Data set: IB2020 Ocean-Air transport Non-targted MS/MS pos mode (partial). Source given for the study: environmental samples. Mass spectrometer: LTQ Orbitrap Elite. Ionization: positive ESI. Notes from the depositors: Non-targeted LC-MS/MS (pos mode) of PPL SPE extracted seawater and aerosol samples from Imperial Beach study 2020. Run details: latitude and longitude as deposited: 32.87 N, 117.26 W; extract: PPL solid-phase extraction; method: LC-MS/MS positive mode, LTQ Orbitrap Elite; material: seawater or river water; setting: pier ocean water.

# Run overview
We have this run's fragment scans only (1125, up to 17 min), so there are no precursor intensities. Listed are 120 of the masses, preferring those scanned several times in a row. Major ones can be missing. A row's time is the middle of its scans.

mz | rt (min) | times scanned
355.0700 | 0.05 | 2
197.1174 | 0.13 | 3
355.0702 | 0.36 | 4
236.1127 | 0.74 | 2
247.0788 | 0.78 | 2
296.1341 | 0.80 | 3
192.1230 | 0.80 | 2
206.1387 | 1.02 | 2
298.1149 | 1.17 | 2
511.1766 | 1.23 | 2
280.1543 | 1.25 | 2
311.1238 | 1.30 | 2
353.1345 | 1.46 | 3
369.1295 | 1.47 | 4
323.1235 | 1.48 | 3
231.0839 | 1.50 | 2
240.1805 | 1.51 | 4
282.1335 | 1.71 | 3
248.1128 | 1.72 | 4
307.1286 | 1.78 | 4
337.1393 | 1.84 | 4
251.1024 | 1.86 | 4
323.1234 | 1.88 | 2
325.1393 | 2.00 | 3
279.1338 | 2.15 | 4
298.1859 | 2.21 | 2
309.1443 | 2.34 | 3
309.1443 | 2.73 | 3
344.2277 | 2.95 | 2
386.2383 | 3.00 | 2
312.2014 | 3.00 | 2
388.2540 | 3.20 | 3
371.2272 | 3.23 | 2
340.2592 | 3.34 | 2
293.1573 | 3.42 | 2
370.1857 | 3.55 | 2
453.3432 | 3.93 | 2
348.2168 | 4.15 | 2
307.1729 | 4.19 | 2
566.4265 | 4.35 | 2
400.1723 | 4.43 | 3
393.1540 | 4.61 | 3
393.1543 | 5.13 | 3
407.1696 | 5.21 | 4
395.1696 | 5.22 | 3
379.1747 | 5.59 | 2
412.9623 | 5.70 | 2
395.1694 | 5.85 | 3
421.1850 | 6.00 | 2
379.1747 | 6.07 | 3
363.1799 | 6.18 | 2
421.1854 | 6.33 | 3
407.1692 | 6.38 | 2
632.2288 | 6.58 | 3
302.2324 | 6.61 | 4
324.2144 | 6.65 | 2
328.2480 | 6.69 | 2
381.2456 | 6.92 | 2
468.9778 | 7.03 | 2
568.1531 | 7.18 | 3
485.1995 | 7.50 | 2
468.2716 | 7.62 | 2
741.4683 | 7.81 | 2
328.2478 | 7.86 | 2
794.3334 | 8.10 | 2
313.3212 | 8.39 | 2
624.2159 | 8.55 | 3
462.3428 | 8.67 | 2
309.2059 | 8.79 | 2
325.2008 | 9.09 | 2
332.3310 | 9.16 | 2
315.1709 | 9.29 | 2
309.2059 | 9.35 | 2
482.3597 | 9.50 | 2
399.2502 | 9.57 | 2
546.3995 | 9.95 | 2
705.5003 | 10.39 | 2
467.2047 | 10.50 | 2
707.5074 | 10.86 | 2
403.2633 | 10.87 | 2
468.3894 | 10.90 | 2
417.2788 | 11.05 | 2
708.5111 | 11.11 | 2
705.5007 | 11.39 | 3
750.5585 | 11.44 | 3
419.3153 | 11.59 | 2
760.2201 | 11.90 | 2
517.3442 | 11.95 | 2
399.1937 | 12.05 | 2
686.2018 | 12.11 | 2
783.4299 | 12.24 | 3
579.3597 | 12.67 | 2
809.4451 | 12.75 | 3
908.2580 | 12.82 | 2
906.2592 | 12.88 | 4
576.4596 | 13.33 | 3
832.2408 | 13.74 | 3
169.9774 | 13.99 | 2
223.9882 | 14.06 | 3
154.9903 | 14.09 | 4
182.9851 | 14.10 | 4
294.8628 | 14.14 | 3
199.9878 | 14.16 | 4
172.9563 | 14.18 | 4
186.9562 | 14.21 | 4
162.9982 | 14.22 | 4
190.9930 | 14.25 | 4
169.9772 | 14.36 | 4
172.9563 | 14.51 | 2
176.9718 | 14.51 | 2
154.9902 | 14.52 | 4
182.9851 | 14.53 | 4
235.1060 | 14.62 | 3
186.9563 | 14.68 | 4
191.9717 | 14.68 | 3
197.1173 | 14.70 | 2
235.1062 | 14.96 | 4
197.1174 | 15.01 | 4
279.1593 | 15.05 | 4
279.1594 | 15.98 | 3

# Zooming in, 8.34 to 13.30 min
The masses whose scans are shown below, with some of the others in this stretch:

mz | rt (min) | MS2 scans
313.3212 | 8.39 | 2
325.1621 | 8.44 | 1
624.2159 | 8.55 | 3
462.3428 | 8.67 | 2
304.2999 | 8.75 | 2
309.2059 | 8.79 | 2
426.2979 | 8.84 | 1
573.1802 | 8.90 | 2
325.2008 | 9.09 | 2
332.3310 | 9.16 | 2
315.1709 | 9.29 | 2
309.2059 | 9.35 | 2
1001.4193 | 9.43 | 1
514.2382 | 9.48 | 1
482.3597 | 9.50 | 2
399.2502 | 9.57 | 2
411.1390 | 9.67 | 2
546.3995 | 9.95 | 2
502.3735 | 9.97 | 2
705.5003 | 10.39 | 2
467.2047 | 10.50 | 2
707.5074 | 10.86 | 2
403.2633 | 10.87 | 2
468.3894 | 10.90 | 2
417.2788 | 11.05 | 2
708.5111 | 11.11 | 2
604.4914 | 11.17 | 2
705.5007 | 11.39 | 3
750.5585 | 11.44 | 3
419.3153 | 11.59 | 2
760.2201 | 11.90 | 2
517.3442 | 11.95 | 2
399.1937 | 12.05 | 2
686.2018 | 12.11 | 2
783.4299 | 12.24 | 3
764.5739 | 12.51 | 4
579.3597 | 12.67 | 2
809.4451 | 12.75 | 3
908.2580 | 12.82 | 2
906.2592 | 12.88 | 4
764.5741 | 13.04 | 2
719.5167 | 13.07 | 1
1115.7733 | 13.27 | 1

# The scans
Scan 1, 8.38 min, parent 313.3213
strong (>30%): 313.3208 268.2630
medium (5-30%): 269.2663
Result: Likely N-[3-(dimethylamino)propyl]tetradecanamide, CCCCCCCCCCCCCC(=O)NCCCN(C)C or a close isomer (C19H40N2O, [M+H]+).
Fragment ions: 268.2630 C17H34NO+ (loss of C2H7N); 313.3208 C19H41N2O+ (precursor)

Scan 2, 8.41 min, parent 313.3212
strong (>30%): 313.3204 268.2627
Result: Likely N-[3-(dimethylamino)propyl]tetradecanamide, CCCCCCCCCCCCCC(=O)NCCCN(C)C or a close isomer (C19H40N2O, [M+H]+).
Fragment ions: 268.2627 C17H34NO+ (loss of C2H7N); 313.3204 C19H41N2O+ (precursor)

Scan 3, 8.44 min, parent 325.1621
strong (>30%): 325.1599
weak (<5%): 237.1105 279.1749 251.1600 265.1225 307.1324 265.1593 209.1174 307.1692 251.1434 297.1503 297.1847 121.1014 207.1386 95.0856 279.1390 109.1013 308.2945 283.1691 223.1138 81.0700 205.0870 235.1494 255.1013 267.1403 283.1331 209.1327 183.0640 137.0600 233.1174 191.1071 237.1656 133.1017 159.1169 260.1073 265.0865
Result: Best ion formula, uncertain: C15H26NaO6+. This spectrum alone may not be enough to confirm it.

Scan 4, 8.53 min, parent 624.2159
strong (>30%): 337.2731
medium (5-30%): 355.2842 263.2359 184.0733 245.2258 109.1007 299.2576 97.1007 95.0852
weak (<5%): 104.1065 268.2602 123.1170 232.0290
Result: By mass alone: 109.1007 C8H13+, 97.1007 C7H13+, 95.0852 C7H11+.

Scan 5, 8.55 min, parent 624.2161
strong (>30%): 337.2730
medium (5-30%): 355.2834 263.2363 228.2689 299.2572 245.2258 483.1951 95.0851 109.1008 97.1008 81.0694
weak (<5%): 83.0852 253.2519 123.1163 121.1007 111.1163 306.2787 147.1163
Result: Losses from the precursor: C2H8NO4P to 483.1951. By mass alone: 109.1008 C8H13+, 97.1008 C7H13+, 95.0851 C7H11+, 81.0694 C6H9+.

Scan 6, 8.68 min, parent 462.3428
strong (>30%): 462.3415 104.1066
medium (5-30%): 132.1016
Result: Tentatively LDGCC 14:0, CCCCCCCCCCCCCC(=O)OCC(O)COC(OCC[N+](C)(C)C)C(=O)[O-] or a related isomer (C24H47NO7, [M+H]+).
Fragment ions: 104.1066 C5H14NO+; 132.1016 C6H14NO2+; 462.3415 C24H48NO7+ (precursor)

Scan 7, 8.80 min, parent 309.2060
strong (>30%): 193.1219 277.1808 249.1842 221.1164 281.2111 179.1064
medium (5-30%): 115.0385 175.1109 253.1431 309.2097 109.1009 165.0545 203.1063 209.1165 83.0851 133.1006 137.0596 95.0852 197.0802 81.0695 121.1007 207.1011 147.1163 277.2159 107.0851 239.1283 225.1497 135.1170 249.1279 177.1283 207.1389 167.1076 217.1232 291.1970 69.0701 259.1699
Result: Ion C18H29O4+, likely [M+H]+ of C18H28O4; structure open.
Fragment ions: 69.0701 C5H9+; 81.0695 C6H9+; 83.0851 C6H11+; 95.0852 C7H11+; 107.0851 C8H11+; 109.1009 C8H13+; 115.0385 C5H7O3+; 121.1007 C9H13+; 133.1006 C10H13+; 135.1170 C10H15+; 137.0596 C8H9O2+; 147.1163 C11H15+; 165.0545 C9H9O3+; 175.1109 C12H15O+; 179.1064 C11H15O2+; 193.1219 C12H17O2+; 197.0802 C10H13O4+; 207.1011 C12H15O3+; 209.1165 C12H17O3+; 221.1164 C13H17O3+ (loss of C5H12O); 249.1842 C16H25O2+ (loss of C2H4O2); 253.1431 C14H21O4+ (loss of C4H8)

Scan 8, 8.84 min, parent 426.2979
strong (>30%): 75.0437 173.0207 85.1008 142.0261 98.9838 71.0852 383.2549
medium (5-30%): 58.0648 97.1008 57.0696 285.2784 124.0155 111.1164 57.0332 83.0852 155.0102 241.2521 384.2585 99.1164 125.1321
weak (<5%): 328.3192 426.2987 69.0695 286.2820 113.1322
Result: A weak lead: LPE O-15:0, C20H44NO6P, [M+H]+.
Fragment ions: 57.0332 C3H5O+; 57.0696 C4H9+; 58.0648 C3H8N+; 69.0695 C5H9+; 71.0852 C5H11+; 75.0437 C3H7O2+; 83.0852 C6H11+; 85.1008 C6H13+; 97.1008 C7H13+; 98.9838 H4O4P+; 99.1164 C7H15+; 111.1164 C8H15+; 113.1322 C8H17+; 124.0155 C2H7NO3P+; 125.1321 C9H17+; 142.0261 C2H9NO4P+; 155.0102 C3H8O5P+; 173.0207 C3H10O6P+; 241.2521 C16H33O+; 285.2784 C18H37O2+; 328.3192 C20H42NO2+ (loss of H3PO4); 383.2549 C18H40O6P+ (loss of C2H5N); 426.2987 C20H45NO6P+ (precursor)

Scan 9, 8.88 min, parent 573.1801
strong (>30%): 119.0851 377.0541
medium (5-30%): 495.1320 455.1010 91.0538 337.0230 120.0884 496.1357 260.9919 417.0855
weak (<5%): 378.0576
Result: Formula candidates: C30H29N4O6S+ 0.11. Losses from the precursor: C6H6 to 495.1320. By mass alone: 119.0851 C9H11+, 91.0538 C7H7+.

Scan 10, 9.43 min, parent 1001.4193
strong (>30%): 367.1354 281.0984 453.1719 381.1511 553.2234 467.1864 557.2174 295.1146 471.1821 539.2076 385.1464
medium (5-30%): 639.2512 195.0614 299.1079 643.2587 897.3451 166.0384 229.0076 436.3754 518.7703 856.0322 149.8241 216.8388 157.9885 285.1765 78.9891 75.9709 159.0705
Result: Best ion formula, uncertain: C45H70NaO23+.
Fragment ions: 195.0614 C8H12NaO4+; 281.0984 C12H18NaO6+; 295.1146 C13H20NaO6+; 367.1354 C16H24NaO8+; 381.1511 C17H26NaO8+; 385.1464 C16H26NaO9+; 453.1719 C20H30NaO10+; 467.1864 C21H32NaO10+; 471.1821 C20H32NaO11+; 553.2234 C25H38NaO12+; 557.2174 C24H38NaO13+; 643.2587 C30H43O15+

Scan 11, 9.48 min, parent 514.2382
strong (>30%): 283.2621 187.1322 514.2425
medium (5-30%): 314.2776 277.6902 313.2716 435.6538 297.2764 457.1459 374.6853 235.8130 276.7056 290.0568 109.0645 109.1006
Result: By mass alone: 109.1006 C8H13+, 109.0645 C7H9O+.

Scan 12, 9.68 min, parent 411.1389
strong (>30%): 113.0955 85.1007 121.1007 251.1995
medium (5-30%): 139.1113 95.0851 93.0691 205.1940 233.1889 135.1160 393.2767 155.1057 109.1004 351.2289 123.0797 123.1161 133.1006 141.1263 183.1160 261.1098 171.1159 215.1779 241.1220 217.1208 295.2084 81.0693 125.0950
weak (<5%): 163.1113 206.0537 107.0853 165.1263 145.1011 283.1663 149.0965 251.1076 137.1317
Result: Formula candidates: C18H28BrN4O2+ 0.14. By mass alone: 171.1159 C13H15+, 155.1057 C9H15O2+, 139.1113 C9H15O+, 135.1160 C10H15+, 133.1006 C10H13+, 123.1161 C9H15+, 123.0797 C8H11O+, 121.1007 C9H13+, 113.0955 C7H13O+, 109.1004 C8H13+, 95.0851 C7H11+, 93.0691 C7H9+, 85.1007 C6H13+, 81.0693 C6H9+.

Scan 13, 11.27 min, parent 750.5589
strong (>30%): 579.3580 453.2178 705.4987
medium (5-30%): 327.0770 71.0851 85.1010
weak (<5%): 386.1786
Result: Losses from the precursor: C2H7N to 705.4987. By mass alone: 85.1010 C6H13+, 71.0851 C5H11+.

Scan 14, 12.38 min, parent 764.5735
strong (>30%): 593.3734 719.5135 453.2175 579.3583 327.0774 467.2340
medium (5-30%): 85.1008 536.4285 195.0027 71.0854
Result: Losses from the precursor: C2H7N to 719.5135. By mass alone: 85.1008 C6H13+, 71.0854 C5H11+.

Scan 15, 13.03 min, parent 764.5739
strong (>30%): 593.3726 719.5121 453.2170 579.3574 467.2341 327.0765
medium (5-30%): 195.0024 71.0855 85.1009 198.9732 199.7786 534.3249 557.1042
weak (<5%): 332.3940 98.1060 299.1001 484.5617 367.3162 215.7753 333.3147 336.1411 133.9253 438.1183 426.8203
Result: Losses from the precursor: C2H7N to 719.5121. By mass alone: 85.1009 C6H13+, 71.0855 C5H11+.

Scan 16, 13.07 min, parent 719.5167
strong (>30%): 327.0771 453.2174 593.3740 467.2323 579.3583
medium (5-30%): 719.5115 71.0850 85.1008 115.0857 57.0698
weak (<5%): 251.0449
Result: Ion C46H72O4P+, likely [M+H]+ of C46H71O4P; structure open.
Fragment ions: 57.0698 C4H9+; 71.0850 C5H11+; 85.1008 C6H13+; 251.0449 C12H12O4P+; 327.0771 C18H16O4P+; 453.2174 C27H34O4P+; 467.2323 C28H36O4P+; 579.3583 C36H52O4P+; 593.3740 C37H54O4P+; 719.5115 C46H72O4P+ (precursor)

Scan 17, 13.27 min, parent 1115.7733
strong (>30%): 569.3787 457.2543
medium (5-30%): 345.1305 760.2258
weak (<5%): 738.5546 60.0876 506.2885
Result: Composition C66H108NaO12+; not identified further. This ion alone may not settle the call. Some main peaks are unassigned, so the spectrum may be mixed.

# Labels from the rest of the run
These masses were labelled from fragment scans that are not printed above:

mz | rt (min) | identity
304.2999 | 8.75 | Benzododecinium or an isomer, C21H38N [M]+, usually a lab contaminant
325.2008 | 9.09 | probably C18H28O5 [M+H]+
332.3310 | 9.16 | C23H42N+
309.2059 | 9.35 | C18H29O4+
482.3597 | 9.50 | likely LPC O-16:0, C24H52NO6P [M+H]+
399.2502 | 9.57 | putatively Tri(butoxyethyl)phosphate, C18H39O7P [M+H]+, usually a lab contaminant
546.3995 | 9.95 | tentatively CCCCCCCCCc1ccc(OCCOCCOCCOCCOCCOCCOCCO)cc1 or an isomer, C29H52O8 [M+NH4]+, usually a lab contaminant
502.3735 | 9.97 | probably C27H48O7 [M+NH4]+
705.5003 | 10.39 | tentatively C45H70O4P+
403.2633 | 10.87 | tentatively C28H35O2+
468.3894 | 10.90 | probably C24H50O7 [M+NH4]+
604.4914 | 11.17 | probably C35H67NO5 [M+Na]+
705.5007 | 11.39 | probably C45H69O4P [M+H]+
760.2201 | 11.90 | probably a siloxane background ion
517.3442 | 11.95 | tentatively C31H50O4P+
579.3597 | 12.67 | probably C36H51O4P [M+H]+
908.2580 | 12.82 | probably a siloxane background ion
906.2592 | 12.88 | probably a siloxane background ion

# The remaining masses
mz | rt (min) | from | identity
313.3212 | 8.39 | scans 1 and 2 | likely N-[3-(dimethylamino)propyl]tetradecanamide or an isomer, C19H40N2O [M+H]+, usually a lab contaminant
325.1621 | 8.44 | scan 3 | tentatively C15H26NaO6+
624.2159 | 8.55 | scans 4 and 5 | unlabelled
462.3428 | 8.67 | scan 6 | tentatively LDGCC 14:0 or an isomer, C24H47NO7 [M+H]+
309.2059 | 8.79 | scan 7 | probably C18H28O4 [M+H]+
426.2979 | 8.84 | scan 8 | tentatively LPE O-15:0, C20H44NO6P [M+H]+
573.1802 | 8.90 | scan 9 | unlabelled
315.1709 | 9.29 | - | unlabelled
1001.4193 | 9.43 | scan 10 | tentatively C45H70NaO23+
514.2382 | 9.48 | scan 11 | unlabelled
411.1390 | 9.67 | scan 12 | unlabelled
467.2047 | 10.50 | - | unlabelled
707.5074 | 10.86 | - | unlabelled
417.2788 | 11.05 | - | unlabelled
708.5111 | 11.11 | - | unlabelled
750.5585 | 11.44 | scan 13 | unlabelled
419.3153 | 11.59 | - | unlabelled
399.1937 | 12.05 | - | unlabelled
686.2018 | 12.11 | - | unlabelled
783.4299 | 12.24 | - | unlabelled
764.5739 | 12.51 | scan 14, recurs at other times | unlabelled (perhaps background, or a peak's tail)
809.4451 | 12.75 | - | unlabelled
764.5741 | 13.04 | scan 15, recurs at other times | unlabelled (perhaps background, or a peak's tail)
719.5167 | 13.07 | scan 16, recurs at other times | probably C46H71O4P [M+H]+ (perhaps background, or a peak's tail)
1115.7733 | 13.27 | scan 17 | probably C66H108NaO12+ (the spectrum may be mixed)